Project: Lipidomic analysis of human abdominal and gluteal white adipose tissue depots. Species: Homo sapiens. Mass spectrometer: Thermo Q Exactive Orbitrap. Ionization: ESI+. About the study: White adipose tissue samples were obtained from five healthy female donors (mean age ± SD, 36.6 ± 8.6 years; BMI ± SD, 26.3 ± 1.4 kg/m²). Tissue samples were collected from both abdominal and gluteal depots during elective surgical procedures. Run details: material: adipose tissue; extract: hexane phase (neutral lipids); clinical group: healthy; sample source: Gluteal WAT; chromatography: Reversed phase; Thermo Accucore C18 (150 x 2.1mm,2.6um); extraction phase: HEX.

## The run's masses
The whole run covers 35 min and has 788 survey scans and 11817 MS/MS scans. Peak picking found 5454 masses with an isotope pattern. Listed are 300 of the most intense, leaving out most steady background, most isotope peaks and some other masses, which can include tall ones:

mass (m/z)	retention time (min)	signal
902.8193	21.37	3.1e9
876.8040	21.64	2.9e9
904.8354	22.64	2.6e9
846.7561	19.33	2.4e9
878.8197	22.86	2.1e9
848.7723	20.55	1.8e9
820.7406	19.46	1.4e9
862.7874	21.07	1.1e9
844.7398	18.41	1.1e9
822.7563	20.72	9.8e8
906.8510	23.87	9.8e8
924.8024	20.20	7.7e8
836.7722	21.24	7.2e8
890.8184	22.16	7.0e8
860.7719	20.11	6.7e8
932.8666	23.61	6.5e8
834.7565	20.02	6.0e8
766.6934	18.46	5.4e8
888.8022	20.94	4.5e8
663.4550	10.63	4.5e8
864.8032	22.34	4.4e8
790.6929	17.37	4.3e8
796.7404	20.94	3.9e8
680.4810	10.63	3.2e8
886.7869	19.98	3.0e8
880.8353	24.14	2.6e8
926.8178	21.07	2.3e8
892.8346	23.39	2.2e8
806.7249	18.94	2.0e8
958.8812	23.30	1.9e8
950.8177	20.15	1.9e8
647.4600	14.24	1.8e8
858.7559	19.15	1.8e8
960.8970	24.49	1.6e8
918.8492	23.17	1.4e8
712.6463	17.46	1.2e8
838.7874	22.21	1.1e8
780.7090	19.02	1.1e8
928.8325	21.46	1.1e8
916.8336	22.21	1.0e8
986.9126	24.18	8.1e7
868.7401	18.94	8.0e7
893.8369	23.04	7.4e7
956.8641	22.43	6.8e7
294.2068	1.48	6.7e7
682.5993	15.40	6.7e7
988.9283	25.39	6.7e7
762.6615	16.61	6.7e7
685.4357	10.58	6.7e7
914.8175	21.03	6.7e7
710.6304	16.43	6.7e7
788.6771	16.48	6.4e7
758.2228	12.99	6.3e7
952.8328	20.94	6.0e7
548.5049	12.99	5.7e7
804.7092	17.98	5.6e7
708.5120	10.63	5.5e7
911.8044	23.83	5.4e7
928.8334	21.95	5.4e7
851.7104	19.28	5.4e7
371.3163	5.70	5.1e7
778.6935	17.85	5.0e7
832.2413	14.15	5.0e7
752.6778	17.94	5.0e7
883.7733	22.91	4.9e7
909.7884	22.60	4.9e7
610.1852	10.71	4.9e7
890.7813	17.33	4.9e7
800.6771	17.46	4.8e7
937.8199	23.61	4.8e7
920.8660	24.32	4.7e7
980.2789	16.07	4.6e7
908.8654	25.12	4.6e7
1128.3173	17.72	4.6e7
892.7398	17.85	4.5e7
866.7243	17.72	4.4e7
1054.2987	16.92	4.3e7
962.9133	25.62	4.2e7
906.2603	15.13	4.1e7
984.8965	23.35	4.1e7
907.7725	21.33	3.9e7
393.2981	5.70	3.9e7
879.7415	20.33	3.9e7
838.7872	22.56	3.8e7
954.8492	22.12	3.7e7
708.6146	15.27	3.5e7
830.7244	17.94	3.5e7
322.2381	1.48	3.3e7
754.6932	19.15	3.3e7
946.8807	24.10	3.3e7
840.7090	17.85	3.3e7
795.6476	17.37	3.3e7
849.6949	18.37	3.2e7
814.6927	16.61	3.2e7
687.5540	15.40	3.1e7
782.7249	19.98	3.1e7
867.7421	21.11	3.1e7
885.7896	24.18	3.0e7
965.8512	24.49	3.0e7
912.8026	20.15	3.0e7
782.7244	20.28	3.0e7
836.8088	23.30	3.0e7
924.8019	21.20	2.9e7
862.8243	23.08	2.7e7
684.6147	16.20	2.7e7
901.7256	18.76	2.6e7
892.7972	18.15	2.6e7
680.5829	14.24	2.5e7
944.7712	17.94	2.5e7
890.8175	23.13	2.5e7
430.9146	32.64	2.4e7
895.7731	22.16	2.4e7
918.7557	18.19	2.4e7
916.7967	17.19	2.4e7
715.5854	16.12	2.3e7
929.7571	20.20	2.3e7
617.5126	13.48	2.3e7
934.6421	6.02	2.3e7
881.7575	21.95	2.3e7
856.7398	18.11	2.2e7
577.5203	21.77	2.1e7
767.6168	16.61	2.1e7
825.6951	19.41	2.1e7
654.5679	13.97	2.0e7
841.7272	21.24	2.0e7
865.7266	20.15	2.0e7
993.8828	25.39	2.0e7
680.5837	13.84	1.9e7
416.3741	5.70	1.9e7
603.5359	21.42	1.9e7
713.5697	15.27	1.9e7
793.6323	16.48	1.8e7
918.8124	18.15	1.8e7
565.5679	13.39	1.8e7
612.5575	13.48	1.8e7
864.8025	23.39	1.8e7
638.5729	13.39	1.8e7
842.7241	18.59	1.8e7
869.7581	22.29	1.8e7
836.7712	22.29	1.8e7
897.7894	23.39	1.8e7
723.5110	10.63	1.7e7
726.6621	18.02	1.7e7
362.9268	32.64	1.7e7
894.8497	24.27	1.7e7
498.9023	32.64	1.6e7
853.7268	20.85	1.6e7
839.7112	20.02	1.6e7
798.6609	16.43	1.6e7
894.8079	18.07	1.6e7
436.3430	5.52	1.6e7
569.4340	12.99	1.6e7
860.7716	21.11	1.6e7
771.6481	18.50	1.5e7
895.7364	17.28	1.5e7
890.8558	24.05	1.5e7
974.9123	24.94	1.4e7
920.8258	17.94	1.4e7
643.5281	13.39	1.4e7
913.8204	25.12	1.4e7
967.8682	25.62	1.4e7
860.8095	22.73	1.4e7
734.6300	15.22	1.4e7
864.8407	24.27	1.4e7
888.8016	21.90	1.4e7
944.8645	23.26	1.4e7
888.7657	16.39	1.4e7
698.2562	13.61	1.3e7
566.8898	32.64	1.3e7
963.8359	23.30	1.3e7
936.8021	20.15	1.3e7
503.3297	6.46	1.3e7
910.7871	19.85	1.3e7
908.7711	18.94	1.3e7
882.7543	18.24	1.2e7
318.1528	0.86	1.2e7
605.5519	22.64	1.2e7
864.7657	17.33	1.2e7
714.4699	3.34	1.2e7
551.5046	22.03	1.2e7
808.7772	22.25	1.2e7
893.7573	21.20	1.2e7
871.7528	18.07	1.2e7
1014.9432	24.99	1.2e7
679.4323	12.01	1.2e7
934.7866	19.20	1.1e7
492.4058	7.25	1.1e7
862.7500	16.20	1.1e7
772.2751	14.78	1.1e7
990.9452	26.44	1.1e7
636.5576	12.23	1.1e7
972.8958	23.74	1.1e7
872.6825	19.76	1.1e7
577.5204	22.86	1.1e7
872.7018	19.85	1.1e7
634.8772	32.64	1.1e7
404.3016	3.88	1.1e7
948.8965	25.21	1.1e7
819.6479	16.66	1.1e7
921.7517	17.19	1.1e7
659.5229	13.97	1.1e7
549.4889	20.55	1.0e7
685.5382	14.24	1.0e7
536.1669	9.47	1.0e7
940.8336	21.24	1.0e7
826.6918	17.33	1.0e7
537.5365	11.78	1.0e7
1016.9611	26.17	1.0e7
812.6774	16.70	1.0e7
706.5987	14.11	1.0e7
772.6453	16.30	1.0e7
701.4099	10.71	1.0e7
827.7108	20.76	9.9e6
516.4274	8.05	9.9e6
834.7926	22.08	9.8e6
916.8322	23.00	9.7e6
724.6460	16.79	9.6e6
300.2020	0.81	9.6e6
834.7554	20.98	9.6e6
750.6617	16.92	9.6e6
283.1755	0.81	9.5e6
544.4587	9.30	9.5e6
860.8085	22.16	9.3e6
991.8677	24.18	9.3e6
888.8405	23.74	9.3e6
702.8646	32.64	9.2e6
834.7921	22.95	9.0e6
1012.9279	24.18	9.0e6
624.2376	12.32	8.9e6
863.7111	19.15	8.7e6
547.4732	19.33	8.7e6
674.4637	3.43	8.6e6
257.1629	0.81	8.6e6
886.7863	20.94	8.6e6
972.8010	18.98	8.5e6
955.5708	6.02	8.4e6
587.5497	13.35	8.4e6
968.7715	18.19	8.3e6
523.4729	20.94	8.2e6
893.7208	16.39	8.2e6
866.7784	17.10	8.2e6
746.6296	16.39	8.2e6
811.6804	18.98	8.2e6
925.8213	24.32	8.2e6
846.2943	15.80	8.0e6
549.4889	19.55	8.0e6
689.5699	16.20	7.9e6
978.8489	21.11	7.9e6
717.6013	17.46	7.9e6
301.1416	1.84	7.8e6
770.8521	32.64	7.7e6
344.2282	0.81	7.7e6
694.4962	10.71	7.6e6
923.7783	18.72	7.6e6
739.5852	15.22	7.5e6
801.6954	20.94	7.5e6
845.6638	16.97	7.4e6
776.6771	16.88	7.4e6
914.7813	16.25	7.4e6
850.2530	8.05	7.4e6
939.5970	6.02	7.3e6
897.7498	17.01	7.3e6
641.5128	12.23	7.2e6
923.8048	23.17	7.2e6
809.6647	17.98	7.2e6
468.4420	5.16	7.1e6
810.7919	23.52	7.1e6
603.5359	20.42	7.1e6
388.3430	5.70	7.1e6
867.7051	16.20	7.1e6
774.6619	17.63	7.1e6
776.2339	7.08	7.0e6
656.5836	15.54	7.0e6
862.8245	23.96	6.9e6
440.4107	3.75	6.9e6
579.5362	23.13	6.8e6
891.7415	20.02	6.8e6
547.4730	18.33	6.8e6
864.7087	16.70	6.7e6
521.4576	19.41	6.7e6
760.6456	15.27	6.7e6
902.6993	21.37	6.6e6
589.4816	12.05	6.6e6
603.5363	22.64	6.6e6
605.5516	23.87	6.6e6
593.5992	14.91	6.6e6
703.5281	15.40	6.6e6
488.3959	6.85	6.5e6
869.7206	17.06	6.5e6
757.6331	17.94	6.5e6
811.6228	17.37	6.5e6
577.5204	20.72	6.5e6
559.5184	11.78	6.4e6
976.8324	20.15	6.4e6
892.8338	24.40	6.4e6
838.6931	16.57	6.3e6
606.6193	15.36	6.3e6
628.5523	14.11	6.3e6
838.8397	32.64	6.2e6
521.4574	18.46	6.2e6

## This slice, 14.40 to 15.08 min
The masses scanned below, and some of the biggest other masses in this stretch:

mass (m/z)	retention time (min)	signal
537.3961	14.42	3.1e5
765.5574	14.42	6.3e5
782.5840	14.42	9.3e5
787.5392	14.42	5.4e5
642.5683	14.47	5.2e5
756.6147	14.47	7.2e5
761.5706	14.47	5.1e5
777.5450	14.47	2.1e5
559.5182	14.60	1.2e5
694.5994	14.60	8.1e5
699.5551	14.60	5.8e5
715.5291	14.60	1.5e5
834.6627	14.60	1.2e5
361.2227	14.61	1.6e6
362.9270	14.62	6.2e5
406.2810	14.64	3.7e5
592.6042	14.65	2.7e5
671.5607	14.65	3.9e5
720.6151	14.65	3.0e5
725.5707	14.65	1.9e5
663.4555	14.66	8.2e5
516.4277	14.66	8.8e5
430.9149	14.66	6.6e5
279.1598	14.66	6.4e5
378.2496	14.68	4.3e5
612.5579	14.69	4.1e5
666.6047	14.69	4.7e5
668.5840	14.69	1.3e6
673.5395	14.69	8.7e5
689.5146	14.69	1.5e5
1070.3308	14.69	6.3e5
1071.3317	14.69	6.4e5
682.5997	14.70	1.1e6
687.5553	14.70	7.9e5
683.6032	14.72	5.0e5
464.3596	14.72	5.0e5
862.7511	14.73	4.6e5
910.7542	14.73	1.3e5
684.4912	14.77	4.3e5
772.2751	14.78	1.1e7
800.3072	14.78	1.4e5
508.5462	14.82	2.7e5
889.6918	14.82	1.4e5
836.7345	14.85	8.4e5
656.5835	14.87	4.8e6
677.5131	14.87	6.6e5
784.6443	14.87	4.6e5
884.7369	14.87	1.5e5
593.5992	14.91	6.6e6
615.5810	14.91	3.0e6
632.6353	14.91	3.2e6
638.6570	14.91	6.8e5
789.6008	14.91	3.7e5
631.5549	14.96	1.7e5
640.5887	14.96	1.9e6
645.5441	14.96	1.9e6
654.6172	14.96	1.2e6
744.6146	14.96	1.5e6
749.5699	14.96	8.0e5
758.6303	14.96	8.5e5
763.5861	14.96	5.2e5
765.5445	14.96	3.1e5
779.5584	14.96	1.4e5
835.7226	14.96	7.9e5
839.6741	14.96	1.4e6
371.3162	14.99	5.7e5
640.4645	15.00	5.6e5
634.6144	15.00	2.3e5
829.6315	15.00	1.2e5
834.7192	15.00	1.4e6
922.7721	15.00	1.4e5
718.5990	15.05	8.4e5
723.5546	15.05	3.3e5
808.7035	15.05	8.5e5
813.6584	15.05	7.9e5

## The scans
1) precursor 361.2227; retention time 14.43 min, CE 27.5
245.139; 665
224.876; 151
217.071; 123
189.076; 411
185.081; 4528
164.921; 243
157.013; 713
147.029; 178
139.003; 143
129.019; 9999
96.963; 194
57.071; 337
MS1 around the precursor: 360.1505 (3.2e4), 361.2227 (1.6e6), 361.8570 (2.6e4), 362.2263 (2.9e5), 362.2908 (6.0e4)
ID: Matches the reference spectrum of Tributyl citrate. Formula C18H32O7, ion [M+H]+, structure C(=O)(OCCCC)C(O)(CC(=O)OCCCC)CC(=O)OCCCC. Class: Carboxylic acids and derivatives.
Peak formulas, by exact mass: 185.081 C9H13O4+; 157.013 C6H5O5+; 129.019 C5H5O4+; 57.071 C4H9+ (piece *CCCC)

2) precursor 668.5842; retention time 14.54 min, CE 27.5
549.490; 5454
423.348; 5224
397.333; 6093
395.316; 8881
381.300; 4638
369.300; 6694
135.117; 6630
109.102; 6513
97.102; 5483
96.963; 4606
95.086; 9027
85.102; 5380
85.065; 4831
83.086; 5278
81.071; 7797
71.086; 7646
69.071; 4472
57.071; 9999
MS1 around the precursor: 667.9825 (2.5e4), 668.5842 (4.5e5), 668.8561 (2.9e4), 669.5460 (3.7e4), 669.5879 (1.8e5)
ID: [M+NH4]+ of TG 37:1, C40H74O6 (rule-based lipid annotation).
Peak formulas, by exact mass: 549.490 C35H65O4+; 423.348 C26H47O4+; 397.333 C24H45O4+; 369.300 C22H41O4+; 109.102 C8H13+; 97.102 C7H13+; 95.086 C7H11+; 85.102 C6H13+; 85.065 C5H9O+; 83.086 C6H11+; 81.071 C6H9+; 71.086 C5H11+; 69.071 C5H9+; 57.071 C4H9+

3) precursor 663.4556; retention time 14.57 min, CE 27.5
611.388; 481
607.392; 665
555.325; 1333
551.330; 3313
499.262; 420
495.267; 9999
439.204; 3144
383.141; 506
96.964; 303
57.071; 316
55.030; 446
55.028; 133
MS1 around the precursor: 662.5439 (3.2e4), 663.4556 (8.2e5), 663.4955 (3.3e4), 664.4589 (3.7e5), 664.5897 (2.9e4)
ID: Neutral formula C42H63O4P ([M+H]+); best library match Tris(2,4-di-tert-butylphenyl)phosphate, SMILES CC(C)(C)c1ccc(OP(=O)(Oc2ccc(C(C)(C)C)cc2C(C)(C)C)Oc2ccc(C(C)(C)C)cc2C(C)(C)C)c(C(C)(C)C)c1. Isomers are not excluded.
Peak formulas, by exact mass: 607.392 C38H56O4P+ (C4H8 lost); 551.330 C34H48O4P+; 495.267 C30H40O4P+; 439.204 C26H32O4P+; 383.141 C22H24O4P+

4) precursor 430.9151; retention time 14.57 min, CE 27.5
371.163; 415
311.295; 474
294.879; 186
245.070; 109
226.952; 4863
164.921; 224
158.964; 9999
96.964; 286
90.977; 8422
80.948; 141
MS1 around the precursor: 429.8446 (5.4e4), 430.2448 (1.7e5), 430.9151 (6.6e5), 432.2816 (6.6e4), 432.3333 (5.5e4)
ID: Reads as salt cluster ion. (p = 0.84)

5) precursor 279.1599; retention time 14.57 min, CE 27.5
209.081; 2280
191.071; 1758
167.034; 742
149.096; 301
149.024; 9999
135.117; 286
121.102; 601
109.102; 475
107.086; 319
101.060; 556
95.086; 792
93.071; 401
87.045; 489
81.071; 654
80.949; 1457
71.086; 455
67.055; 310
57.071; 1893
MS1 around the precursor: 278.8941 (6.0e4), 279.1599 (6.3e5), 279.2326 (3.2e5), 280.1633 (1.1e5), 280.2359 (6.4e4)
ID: Ion C16H23O4+, likely [M+H]+ of C16H22O4; structure open. (p = 0.96).
Peak formulas, by exact mass: 209.081 C11H13O4+ (C5H10 lost); 191.071 C11H11O3+ (C5H12O lost); 167.034 C8H7O4+; 149.024 C8H5O3+; 109.102 C8H13+; 101.060 C5H9O2+; 95.086 C7H11+; 93.071 C7H9+; 87.045 C4H7O2+; 81.071 C6H9+; 71.086 C5H11+; 57.071 C4H9+
Structure candidates for C16H22O4 [M+H]+, most likely first: 2-O-pentan-2-yl 1-O-propyl benzene-1,2-dicarboxylate, CCCOC(=O)c1ccccc1C(=O)OC(C)CCC: 0.06; Dibutyl phthalate, CCCCOC(=O)c1ccccc1C(=O)OCCCC: 0.04; Diisobutyl phthalate, CC(C)COC(=O)c1ccccc1C(=O)OCC(C)C: 0.03; none of these: 0.87

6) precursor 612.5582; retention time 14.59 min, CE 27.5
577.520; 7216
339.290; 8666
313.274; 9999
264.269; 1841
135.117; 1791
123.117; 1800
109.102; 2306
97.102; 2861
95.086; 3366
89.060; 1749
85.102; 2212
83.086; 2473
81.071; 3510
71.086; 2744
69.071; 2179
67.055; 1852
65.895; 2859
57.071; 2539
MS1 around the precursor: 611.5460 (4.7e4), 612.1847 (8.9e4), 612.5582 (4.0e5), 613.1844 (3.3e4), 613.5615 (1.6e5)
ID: Lipid: DG 16:0_18:1 (C37H70O5, [M+NH4]+).
Peak formulas, by exact mass: 577.520 C37H69O4+ (H2O + NH3 lost); 339.290 C21H39O3+; 313.274 C19H37O3+; 264.269 C18H34N+; 109.102 C8H13+; 97.102 C7H13+; 95.086 C7H11+; 85.102 C6H13+; 83.086 C6H11+; 81.071 C6H9+; 71.086 C5H11+; 69.071 C5H9+; 67.055 C5H7+; 57.071 C4H9+

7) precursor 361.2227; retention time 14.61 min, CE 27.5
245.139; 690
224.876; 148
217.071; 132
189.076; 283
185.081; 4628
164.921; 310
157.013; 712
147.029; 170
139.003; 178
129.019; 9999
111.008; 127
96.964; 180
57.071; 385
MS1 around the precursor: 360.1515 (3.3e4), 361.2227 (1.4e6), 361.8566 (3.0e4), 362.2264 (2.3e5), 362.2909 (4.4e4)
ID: Tributyl citrate, C18H32O7, [M+H]+, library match (level 2). SMILES CCCCOC(=O)CC(O)(CC(=O)OCCCC)C(=O)OCCCC.
Peak formulas, by exact mass: 185.081 C9H13O4+; 157.013 C6H5O5+; 129.019 C5H5O4+; 111.008 C5H3O3+; 57.071 C4H9+ (piece *CCCC)

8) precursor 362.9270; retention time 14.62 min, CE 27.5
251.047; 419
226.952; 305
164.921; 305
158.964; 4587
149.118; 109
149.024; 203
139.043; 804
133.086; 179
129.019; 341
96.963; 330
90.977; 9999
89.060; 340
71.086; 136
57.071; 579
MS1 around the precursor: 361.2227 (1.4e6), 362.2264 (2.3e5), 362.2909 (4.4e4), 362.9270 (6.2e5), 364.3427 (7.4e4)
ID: Reads as salt cluster ion. (p = 0.94)

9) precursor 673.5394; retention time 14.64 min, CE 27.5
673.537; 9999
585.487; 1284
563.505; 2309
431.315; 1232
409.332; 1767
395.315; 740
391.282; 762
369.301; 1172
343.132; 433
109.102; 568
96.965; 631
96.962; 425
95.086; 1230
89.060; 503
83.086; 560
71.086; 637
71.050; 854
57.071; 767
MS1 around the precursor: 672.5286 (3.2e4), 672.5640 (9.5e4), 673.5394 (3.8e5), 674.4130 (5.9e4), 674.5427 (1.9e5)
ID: Comes out with scan 2, and together they fit one molecule, C40H74O6, as [M+NH4]+ there and [M+Na]+ here. So this ion is probably C40H74NaO6+.
Peak formulas, by exact mass: 673.537 C40H74NaO6+ (precursor); 585.487 C36H66NaO4+ (C4H8O2 lost); 431.315 C25H44NaO4+; 395.315 C22H44NaO4+; 369.301 C22H41O4+; 109.102 C8H13+; 95.086 C7H11+; 83.086 C6H11+; 71.086 C5H11+; 71.050 C4H7O+; 57.071 C4H9+

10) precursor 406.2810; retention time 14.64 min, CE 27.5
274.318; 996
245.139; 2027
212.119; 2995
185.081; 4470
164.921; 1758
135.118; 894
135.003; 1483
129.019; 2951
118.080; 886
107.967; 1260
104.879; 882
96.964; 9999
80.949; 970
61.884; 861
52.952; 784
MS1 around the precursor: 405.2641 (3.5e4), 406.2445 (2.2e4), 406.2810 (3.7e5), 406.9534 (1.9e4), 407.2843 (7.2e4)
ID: Ion C20H40NO7+, likely [M+NH4]+ of C20H36O7; structure open. Some main peaks are unassigned, so the spectrum may be mixed.

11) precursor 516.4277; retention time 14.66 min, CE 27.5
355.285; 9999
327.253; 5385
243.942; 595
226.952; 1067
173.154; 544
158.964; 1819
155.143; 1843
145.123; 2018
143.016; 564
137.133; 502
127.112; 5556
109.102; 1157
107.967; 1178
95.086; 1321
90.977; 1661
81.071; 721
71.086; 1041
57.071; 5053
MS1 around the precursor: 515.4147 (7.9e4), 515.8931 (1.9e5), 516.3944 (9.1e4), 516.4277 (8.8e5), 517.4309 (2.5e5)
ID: Ion C29H58NO6+, likely [M+NH4]+ of C29H54O6; structure open. (p = 0.98). Class: Glycerolipids.
Peak formulas, by exact mass: 355.285 C21H39O4+; 327.253 C19H35O4+; 173.154 C10H21O2+; 155.143 C10H19O+; 145.123 C8H17O2+; 137.133 C10H17+; 127.112 C8H15O+; 109.102 C8H13+; 95.086 C7H11+; 81.071 C6H9+; 71.086 C5H11+; 57.071 C4H9+

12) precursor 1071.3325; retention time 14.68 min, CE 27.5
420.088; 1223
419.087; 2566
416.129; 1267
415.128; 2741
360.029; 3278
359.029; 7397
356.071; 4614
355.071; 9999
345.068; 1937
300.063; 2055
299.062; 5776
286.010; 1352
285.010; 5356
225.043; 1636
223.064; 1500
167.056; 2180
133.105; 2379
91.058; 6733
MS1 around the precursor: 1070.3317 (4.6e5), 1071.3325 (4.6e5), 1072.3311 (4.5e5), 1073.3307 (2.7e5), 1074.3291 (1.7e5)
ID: Reads as siloxane background ion. (p = 0.95)

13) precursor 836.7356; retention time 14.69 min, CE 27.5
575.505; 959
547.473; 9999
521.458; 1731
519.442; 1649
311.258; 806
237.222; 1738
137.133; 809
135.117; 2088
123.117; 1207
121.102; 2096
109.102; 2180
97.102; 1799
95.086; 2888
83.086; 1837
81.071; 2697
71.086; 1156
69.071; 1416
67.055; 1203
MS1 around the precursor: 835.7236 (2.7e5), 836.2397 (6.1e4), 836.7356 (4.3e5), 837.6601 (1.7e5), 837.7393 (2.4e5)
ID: Ion C51H98NO7+, likely [M+NH4]+ of C51H94O7; structure open. (p = 0.80).
Peak formulas, by exact mass: 575.505 C37H67O4+; 547.473 C35H63O4+; 521.458 C33H61O4+; 519.442 C33H59O4+; 237.222 C16H29O+; 137.133 C10H17+; 109.102 C8H13+; 97.102 C7H13+; 95.086 C7H11+; 83.086 C6H11+; 81.071 C6H9+; 71.086 C5H11+; 69.071 C5H9+; 67.055 C5H7+

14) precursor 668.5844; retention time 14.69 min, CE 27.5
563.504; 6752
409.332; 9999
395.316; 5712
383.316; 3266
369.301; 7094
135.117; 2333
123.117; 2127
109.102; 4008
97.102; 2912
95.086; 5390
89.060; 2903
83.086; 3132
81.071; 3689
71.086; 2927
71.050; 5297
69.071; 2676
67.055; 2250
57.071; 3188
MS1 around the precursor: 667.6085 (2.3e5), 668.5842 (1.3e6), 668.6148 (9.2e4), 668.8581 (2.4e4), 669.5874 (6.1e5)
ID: Ion C40H78NO6+, likely [M+NH4]+ of C40H74O6; structure open. (p = 0.86).
Peak formulas, by exact mass: 563.504 C36H67O4+; 409.332 C25H45O4+; 395.316 C24H43O4+; 383.316 C23H43O4+; 369.301 C22H41O4+; 109.102 C8H13+; 97.102 C7H13+; 95.086 C7H11+; 83.086 C6H11+; 81.071 C6H9+; 71.086 C5H11+; 71.050 C4H7O+; 69.071 C5H9+; 67.055 C5H7+; 57.071 C4H9+

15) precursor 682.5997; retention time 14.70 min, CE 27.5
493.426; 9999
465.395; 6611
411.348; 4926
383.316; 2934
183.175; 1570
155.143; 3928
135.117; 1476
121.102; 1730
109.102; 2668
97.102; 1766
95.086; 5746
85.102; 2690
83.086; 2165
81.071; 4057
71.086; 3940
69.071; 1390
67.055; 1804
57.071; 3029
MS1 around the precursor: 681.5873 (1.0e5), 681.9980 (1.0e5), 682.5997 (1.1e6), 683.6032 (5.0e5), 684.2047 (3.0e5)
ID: Level 3: TG 38:1 | C41H76O6 | [M+NH4]+.
Peak formulas, by exact mass: 493.426 C31H57O4+; 465.395 C29H53O4+; 411.348 C25H47O4+; 383.316 C23H43O4+; 183.175 C12H23O+; 155.143 C10H19O+; 109.102 C8H13+; 97.102 C7H13+; 95.086 C7H11+; 85.102 C6H13+; 83.086 C6H11+; 81.071 C6H9+; 71.086 C5H11+; 69.071 C5H9+; 67.055 C5H7+; 57.071 C4H9+

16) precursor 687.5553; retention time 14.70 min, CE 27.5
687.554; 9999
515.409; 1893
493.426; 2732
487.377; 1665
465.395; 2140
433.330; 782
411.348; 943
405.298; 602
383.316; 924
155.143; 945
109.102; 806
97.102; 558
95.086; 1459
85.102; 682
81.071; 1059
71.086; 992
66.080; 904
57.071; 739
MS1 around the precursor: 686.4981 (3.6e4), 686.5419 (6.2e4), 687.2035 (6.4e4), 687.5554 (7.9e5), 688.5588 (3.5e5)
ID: Ion C41H76NaO6+, likely [M+Na]+ of C41H76O6; structure open. (p = 0.97). Class: Glycerolipids.
Peak formulas, by exact mass: 687.554 C41H76NaO6+ (precursor); 515.409 C31H56NaO4+; 487.377 C29H52NaO4+; 433.330 C25H46NaO4+; 405.298 C23H42NaO4+; 155.143 C10H19O+; 109.102 C8H13+; 97.102 C7H13+; 95.086 C7H11+; 85.102 C6H13+; 81.071 C6H9+; 71.086 C5H11+; 57.071 C4H9+

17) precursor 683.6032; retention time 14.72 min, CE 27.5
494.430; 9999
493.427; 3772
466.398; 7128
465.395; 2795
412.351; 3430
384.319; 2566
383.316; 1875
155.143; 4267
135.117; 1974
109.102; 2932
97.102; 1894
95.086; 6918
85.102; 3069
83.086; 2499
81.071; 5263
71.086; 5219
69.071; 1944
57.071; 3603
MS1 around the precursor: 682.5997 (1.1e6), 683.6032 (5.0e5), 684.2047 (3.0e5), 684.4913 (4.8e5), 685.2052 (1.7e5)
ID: Ion formula C41H80NO6+; adduct and structure open. The selected precursor is its M+1 isotope peak. (p = 0.98)

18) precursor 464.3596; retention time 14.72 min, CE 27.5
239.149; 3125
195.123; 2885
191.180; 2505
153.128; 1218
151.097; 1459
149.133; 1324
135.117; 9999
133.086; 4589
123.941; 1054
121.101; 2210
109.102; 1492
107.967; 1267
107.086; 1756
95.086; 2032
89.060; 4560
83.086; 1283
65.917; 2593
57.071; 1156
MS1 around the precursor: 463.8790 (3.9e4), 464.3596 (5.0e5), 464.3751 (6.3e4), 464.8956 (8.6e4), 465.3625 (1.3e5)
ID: Best ion formula, uncertain: C24H50NO7+. The call may need more than this one scan. (p = 0.81).
Peak formulas, by exact mass: 239.149 C10H23O6+; 195.123 C8H19O5+; 191.180 C14H23+; 153.128 C10H17O+; 151.097 C6H15O4+; 109.102 C8H13+; 107.086 C8H11+; 95.086 C7H11+; 83.086 C6H11+; 57.071 C4H9+
Structure candidates for C24H46O7 [M+NH4]+, most likely first: Tetraethylene glycol di(2-ethylhexanoate), CCCCC(CC)C(=O)OCCOCCOCCOCCOC(=O)C(CC)CCCC: 0.48; 2-[2-[2-(2-octanoyloxyethoxy)ethoxy]ethoxy]ethyl octanoate, CCCCCCCC(=O)OCCOCCOCCOCCOC(=O)CCCCCCC: 0.03; none of these: 0.49

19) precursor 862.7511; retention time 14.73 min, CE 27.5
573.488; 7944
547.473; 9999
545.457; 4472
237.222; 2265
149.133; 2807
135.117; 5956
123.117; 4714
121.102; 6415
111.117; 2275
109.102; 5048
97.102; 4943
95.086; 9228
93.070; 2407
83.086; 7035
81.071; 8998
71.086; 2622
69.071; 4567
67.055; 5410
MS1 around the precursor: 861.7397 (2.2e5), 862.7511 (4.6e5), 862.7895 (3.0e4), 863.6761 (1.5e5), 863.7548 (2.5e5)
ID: Ion formula C53H100NO7+; adduct and structure open. (p = 0.93). Class: Glycerolipids.
Peak formulas, by exact mass: 547.473 C35H63O4+; 237.222 C16H29O+; 111.117 C8H15+; 109.102 C8H13+; 97.102 C7H13+; 95.086 C7H11+; 93.070 C7H9+; 83.086 C6H11+; 81.071 C6H9+; 71.086 C5H11+; 69.071 C5H9+; 67.055 C5H7+

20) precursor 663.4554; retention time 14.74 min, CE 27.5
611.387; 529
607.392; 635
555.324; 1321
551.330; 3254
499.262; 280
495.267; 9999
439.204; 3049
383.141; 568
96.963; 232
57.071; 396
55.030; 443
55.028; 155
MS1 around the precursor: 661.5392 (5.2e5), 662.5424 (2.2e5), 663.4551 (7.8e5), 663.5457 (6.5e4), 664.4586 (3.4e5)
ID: [M+H]+ of Tris(2,4-di-tert-butylphenyl)phosphate (C42H63O4P); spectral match. CC(C)(C)c1ccc(OP(=O)(Oc2ccc(C(C)(C)C)cc2C(C)(C)C)Oc2ccc(C(C)(C)C)cc2C(C)(C)C)c(C(C)(C)C)c1 Regioisomers cannot be ruled out by MS2. Class: Organic acids and derivatives / Organic phosphoric acids and derivatives.
Peak formulas, by exact mass: 607.392 C38H56O4P+ (C4H8 lost); 551.330 C34H48O4P+; 495.267 C30H40O4P+; 439.204 C26H32O4P+

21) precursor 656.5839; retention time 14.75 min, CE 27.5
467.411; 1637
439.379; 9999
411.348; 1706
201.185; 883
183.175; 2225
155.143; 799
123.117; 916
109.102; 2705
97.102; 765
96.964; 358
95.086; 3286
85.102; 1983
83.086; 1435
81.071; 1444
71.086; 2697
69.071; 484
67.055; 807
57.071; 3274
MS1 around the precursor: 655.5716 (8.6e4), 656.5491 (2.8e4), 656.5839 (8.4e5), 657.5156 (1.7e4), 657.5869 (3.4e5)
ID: Lipid: TG 36:0 (C39H74O6, [M+NH4]+).
Peak formulas, by exact mass: 467.411 C29H55O4+; 439.379 C27H51O4+; 411.348 C25H47O4+; 201.185 C12H25O2+; 183.175 C12H23O+; 155.143 C10H19O+; 109.102 C8H13+; 97.102 C7H13+; 95.086 C7H11+; 85.102 C6H13+; 83.086 C6H11+; 81.071 C6H9+; 71.086 C5H11+; 69.071 C5H9+; 67.055 C5H7+; 57.071 C4H9+

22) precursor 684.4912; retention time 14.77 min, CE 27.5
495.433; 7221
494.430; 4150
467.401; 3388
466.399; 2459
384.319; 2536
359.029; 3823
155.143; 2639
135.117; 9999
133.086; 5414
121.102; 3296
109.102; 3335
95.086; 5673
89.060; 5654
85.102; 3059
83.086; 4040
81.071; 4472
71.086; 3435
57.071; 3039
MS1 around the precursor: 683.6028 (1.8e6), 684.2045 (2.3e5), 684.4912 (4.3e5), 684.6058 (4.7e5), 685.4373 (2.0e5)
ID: Best ion formula, uncertain: C34H70NO12+. The call may need more than this one scan. (p = 0.71) The spectrum may be mixed.
Peak formulas, by exact mass: 155.143 C10H19O+; 133.086 C6H13O3+; 109.102 C8H13+; 95.086 C7H11+; 89.060 C4H9O2+; 85.102 C6H13+; 83.086 C6H11+; 81.071 C6H9+; 71.086 C5H11+; 57.071 C4H9+

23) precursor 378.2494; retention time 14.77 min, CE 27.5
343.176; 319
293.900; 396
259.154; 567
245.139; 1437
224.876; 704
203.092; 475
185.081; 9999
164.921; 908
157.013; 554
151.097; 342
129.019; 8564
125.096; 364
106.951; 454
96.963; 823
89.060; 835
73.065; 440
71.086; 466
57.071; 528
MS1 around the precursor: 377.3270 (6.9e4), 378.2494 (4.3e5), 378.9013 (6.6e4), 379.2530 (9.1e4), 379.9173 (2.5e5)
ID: Likely Tributyl citrate, CCCCOC(=O)CC(O)(CC(=O)OCCCC)C(=O)OCCCC (C18H32O7, [M+NH4]+). (p = 0.71). Class: Carboxylic acids and derivatives.
Peak formulas, by exact mass: 245.139 C12H21O5+ (piece *C(O)(CC(=O)OCCCC)C(=O)OCCCC); 203.092 C9H15O5+; 185.081 C9H13O4+; 157.013 C6H5O5+; 129.019 C5H5O4+; 89.060 C4H9O2+; 73.065 C4H9O+ (piece *OCCCC); 71.086 C5H11+; 57.071 C4H9+ (piece *CCCC)
Structure candidates for C18H32O7 [M+NH4]+, most likely first: Tributyl citrate, CCCCOC(=O)CC(O)(CC(=O)OCCCC)C(=O)OCCCC: 0.71; tris(2-methylpropyl) 2-hydroxypropane-1,2,3-tricarboxylate, CC(C)COC(=O)CC(O)(CC(=O)OCC(C)C)C(=O)OCC(C)C: 0.05; dibutyl 2-(1-butylperoxyethenyl)-2-hydroxybutanedioate, C=C(OOCCCC)C(O)(CC(=O)OCCCC)C(=O)OCCCC: 0.03; none of these: 0.21

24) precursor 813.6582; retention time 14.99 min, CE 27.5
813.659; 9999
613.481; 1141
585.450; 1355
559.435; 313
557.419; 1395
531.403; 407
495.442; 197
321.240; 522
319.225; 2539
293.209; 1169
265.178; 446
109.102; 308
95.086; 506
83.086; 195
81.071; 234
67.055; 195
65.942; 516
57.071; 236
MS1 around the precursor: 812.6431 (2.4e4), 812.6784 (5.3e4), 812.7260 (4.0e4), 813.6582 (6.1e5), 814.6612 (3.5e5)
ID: Best ion formula, uncertain: C49H90NaO7+.
Peak formulas, by exact mass: 813.659 C49H90NaO7+ (precursor); 613.481 C37H66NaO5+; 585.450 C35H62NaO5+; 559.435 C33H60NaO5+; 557.419 C33H58NaO5+; 531.403 C31H56NaO5+; 321.240 C18H34NaO3+; 319.225 C18H32NaO3+; 293.209 C16H30NaO3+; 265.178 C14H26NaO3+; 109.102 C8H13+; 95.086 C7H11+; 83.086 C6H11+; 81.071 C6H9+; 67.055 C5H7+; 57.071 C4H9+

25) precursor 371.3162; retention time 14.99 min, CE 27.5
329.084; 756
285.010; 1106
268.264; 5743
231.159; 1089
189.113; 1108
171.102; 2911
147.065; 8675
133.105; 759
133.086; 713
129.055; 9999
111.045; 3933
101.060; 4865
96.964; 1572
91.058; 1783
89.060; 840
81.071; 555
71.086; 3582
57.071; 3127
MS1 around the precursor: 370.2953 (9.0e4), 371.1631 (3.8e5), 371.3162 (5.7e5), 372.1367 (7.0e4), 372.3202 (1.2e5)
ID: Tentatively Di(2-ethylhexyl) adipate, CCCCC(CC)COC(=O)CCCCC(=O)OCC(CC)CCCC (C22H42O4, [M+H]+). (p = 0.68) Class: Fatty Acyls. The spectrum may be mixed.
Peak formulas, by exact mass: 189.113 C9H17O4+; 171.102 C9H15O3+; 147.065 C6H11O4+; 129.055 C6H9O3+; 111.045 C6H7O2+; 101.060 C5H9O2+; 81.071 C6H9+; 71.086 C5H11+; 57.071 C4H9+
Structure candidates for C22H42O4 [M+H]+, most likely first: Di(2-ethylhexyl) adipate, CCCCC(CC)COC(=O)CCCCC(=O)OCC(CC)CCCC: 0.68; Dioctyl adipate, CCCCCCCCOC(=O)CCCCC(=O)OCCCCCCCC: 0.08; none of these: 0.24

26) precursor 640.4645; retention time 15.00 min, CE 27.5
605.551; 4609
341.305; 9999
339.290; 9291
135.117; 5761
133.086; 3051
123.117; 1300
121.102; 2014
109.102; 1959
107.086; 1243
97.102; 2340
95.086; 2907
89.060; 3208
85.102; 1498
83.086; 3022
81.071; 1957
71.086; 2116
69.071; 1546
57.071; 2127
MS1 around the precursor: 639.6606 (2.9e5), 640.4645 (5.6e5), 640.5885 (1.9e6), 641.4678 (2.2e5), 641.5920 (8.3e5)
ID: Best ion formula, uncertain: C32H66NO11+. The call may need more than this one scan. (p = 0.79) The spectrum may be mixed.
Peak formulas, by exact mass: 341.305 C21H41O3+; 339.290 C21H39O3+; 133.086 C6H13O3+; 109.102 C8H13+; 107.086 C8H11+; 97.102 C7H13+; 95.086 C7H11+; 89.060 C4H9O2+; 85.102 C6H13+; 83.086 C6H11+; 81.071 C6H9+; 71.086 C5H11+; 69.071 C5H9+; 57.071 C4H9+

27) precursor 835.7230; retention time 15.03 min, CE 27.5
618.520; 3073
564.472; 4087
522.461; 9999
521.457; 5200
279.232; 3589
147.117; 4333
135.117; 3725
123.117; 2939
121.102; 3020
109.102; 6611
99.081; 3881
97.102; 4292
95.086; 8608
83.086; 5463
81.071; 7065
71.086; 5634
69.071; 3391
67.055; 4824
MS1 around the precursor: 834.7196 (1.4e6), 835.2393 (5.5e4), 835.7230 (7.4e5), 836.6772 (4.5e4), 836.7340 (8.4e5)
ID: Best ion formula, uncertain: C51H96NO7+. The selected precursor is its M+1 isotope peak. (p = 0.89)

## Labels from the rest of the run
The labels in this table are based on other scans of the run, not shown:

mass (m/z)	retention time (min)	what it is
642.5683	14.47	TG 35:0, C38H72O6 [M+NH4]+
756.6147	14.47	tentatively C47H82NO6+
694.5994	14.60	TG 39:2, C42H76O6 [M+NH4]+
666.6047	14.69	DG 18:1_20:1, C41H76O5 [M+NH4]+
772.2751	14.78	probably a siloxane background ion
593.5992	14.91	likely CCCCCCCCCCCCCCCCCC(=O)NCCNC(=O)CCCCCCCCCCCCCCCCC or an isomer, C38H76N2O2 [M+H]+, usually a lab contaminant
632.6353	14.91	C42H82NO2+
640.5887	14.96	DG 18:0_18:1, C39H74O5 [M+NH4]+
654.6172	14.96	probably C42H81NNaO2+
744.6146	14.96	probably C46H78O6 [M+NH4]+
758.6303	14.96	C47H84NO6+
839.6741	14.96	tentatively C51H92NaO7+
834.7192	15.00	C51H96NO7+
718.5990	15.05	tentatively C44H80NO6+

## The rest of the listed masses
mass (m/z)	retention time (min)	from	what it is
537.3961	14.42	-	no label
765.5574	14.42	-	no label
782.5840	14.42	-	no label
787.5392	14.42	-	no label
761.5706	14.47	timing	probably [M+Na]+ of the molecule that gives 756.6147 (tentatively C47H78O6)
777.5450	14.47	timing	probably [M+K]+ of the molecule that gives 756.6147 (tentatively C47H78O6)
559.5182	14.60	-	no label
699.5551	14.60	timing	probably [M+Na]+ of the molecule that gives 694.5994 (TG 39:2)
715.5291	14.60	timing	probably [M+K]+ of the molecule that gives 694.5994 (TG 39:2)
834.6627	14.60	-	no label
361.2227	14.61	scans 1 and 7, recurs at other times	putatively Tributyl citrate, C18H32O7 [M+H]+, usually a lab contaminant (perhaps background, or a peak's tail)
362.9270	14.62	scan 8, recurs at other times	probably a salt cluster ion (perhaps background, or a peak's tail)
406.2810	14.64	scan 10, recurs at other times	probably C20H36O7 [M+NH4]+ (the spectrum may be mixed) (perhaps background, or a peak's tail)
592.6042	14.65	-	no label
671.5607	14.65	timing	probably [M+Na]+ of the molecule that gives 666.6047 (DG 18:1_20:1)
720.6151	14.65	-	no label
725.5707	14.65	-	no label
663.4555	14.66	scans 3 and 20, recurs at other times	putatively Tris(2,4-di-tert-butylphenyl)phosphate, C42H63O4P [M+H]+, usually a lab contaminant (perhaps background, or a peak's tail)
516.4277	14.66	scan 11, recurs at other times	probably C29H54O6 [M+NH4]+ (perhaps background, or a peak's tail)
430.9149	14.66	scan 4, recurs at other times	probably a salt cluster ion (perhaps background, or a peak's tail)
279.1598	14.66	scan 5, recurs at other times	probably C16H22O4 [M+H]+ (perhaps background, or a peak's tail)
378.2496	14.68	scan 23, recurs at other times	likely Tributyl citrate, C18H32O7 [M+NH4]+, usually a lab contaminant (perhaps background, or a peak's tail)
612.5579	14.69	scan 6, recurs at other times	DG 16:0_18:1, C37H70O5 [M+NH4]+ (perhaps background, or a peak's tail)
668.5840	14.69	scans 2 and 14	TG 37:1, C40H74O6 [M+NH4]+
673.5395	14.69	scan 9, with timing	probably [M+Na]+ of the molecule that gives 668.5840 (TG 37:1)
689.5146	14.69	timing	probably [M+K]+ of the molecule that gives 668.5840 (TG 37:1)
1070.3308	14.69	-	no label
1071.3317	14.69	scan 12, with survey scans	probably an isotope peak of 1070.3308
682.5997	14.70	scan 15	TG 38:1, C41H76O6 [M+NH4]+
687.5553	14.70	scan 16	probably C41H76O6 [M+Na]+
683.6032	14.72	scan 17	perhaps an isotope peak of C41H80NO6+
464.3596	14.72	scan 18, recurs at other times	tentatively C24H50NO7+ (perhaps background, or a peak's tail)
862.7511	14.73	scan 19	C53H100NO7+
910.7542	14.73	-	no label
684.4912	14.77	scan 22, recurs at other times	tentatively C34H70NO12+ (the spectrum may be mixed) (perhaps background, or a peak's tail)
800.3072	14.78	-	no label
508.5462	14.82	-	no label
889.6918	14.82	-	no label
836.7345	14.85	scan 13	probably C51H94O7 [M+NH4]+
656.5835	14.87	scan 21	TG 36:0, C39H74O6 [M+NH4]+
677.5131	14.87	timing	probably [M+K]+ of the molecule that gives 656.5835 (TG 36:0)
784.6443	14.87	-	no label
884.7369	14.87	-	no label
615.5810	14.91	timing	probably [M+Na]+ of the molecule that gives 593.5992 (C38H76N2O2), usually a lab contaminant
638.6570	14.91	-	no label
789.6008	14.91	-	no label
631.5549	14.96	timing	probably [M+K]+ of the molecule that gives 593.5992 (C38H76N2O2), usually a lab contaminant
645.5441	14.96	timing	probably [M+Na]+ of the molecule that gives 640.5887 (DG 18:0_18:1)
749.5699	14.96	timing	probably [M+Na]+ of the molecule that gives 744.6146 (C46H78O6)
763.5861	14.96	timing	probably [M+Na]+ of the molecule that gives 758.6303 (C47H80O6)
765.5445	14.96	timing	probably [M+K]+ of the molecule that gives 744.6146 (C46H78O6)
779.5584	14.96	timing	probably [M+K]+ of the molecule that gives 758.6303 (C47H80O6)
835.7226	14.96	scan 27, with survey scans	probably an isotope peak of 834.7192
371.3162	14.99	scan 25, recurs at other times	tentatively Di(2-ethylhexyl) adipate, C22H42O4 [M+H]+ (the spectrum may be mixed), usually a lab contaminant (perhaps background, or a peak's tail)
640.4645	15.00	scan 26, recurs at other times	tentatively C32H66NO11+ (the spectrum may be mixed) (perhaps background, or a peak's tail)
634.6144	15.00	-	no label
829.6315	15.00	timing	probably [M+K]+ of the molecule that gives 813.6584 (tentatively C49H90O7)
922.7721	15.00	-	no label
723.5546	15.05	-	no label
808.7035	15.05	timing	probably [M+NH4]+ of the molecule that gives 813.6584 (tentatively C49H90O7)
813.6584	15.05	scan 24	tentatively C49H90NaO7+, which with 808.7035 and 829.6315 fits [M+Na]+ of C49H90O7

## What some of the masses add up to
- At 14.47 min, 3 masses probably come from one molecule, C47H78O6: 756.6147 [M+NH4]+, 761.5706 [M+Na]+ and 777.5450 [M+K]+.
- At 14.60 min, 3 masses probably come from one molecule, TG 39:2 (C42H76O6): 694.5994 [M+NH4]+, 699.5551 [M+Na]+ and 715.5291 [M+K]+.
- At 14.69 min, 3 masses probably come from one molecule, TG 37:1 (C40H74O6): 668.5840 [M+NH4]+, 673.5395 [M+Na]+ and 689.5146 [M+K]+.
- At 14.69 min, 2 masses probably come from one molecule, DG 18:1_20:1 (C41H76O5): 666.6047 [M+NH4]+ and 671.5607 [M+Na]+.
- At 14.87 min, 2 masses probably come from one molecule, TG 36:0 (C39H74O6): 656.5835 [M+NH4]+ and 677.5131 [M+K]+.
- At 14.91 min, 3 masses probably come from one molecule, likely CCCCCCCCCCCCCCCCCC(=O)NCCNC(=O)CCCCCCCCCCCCCCCCC or an isomer (C38H76N2O2), usually a lab contaminant: 593.5992 [M+H]+, 615.5810 [M+Na]+ and 631.5549 [M+K]+.
- At 14.96 min, 2 masses probably come from one molecule, DG 18:0_18:1 (C39H74O5): 640.5887 [M+NH4]+ and 645.5441 [M+Na]+.
- At 14.96 min, 3 masses probably come from one molecule, C46H78O6: 744.6146 [M+NH4]+, 749.5699 [M+Na]+ and 765.5445 [M+K]+.
- At 14.96 min, 3 masses probably come from one molecule, C47H80O6: 758.6303 [M+NH4]+, 763.5861 [M+Na]+ and 779.5584 [M+K]+.
- At 15.05 min, 3 masses probably come from one molecule, C49H90O7: 813.6584 [M+Na]+, 808.7035 [M+NH4]+ and 829.6315 [M+K]+.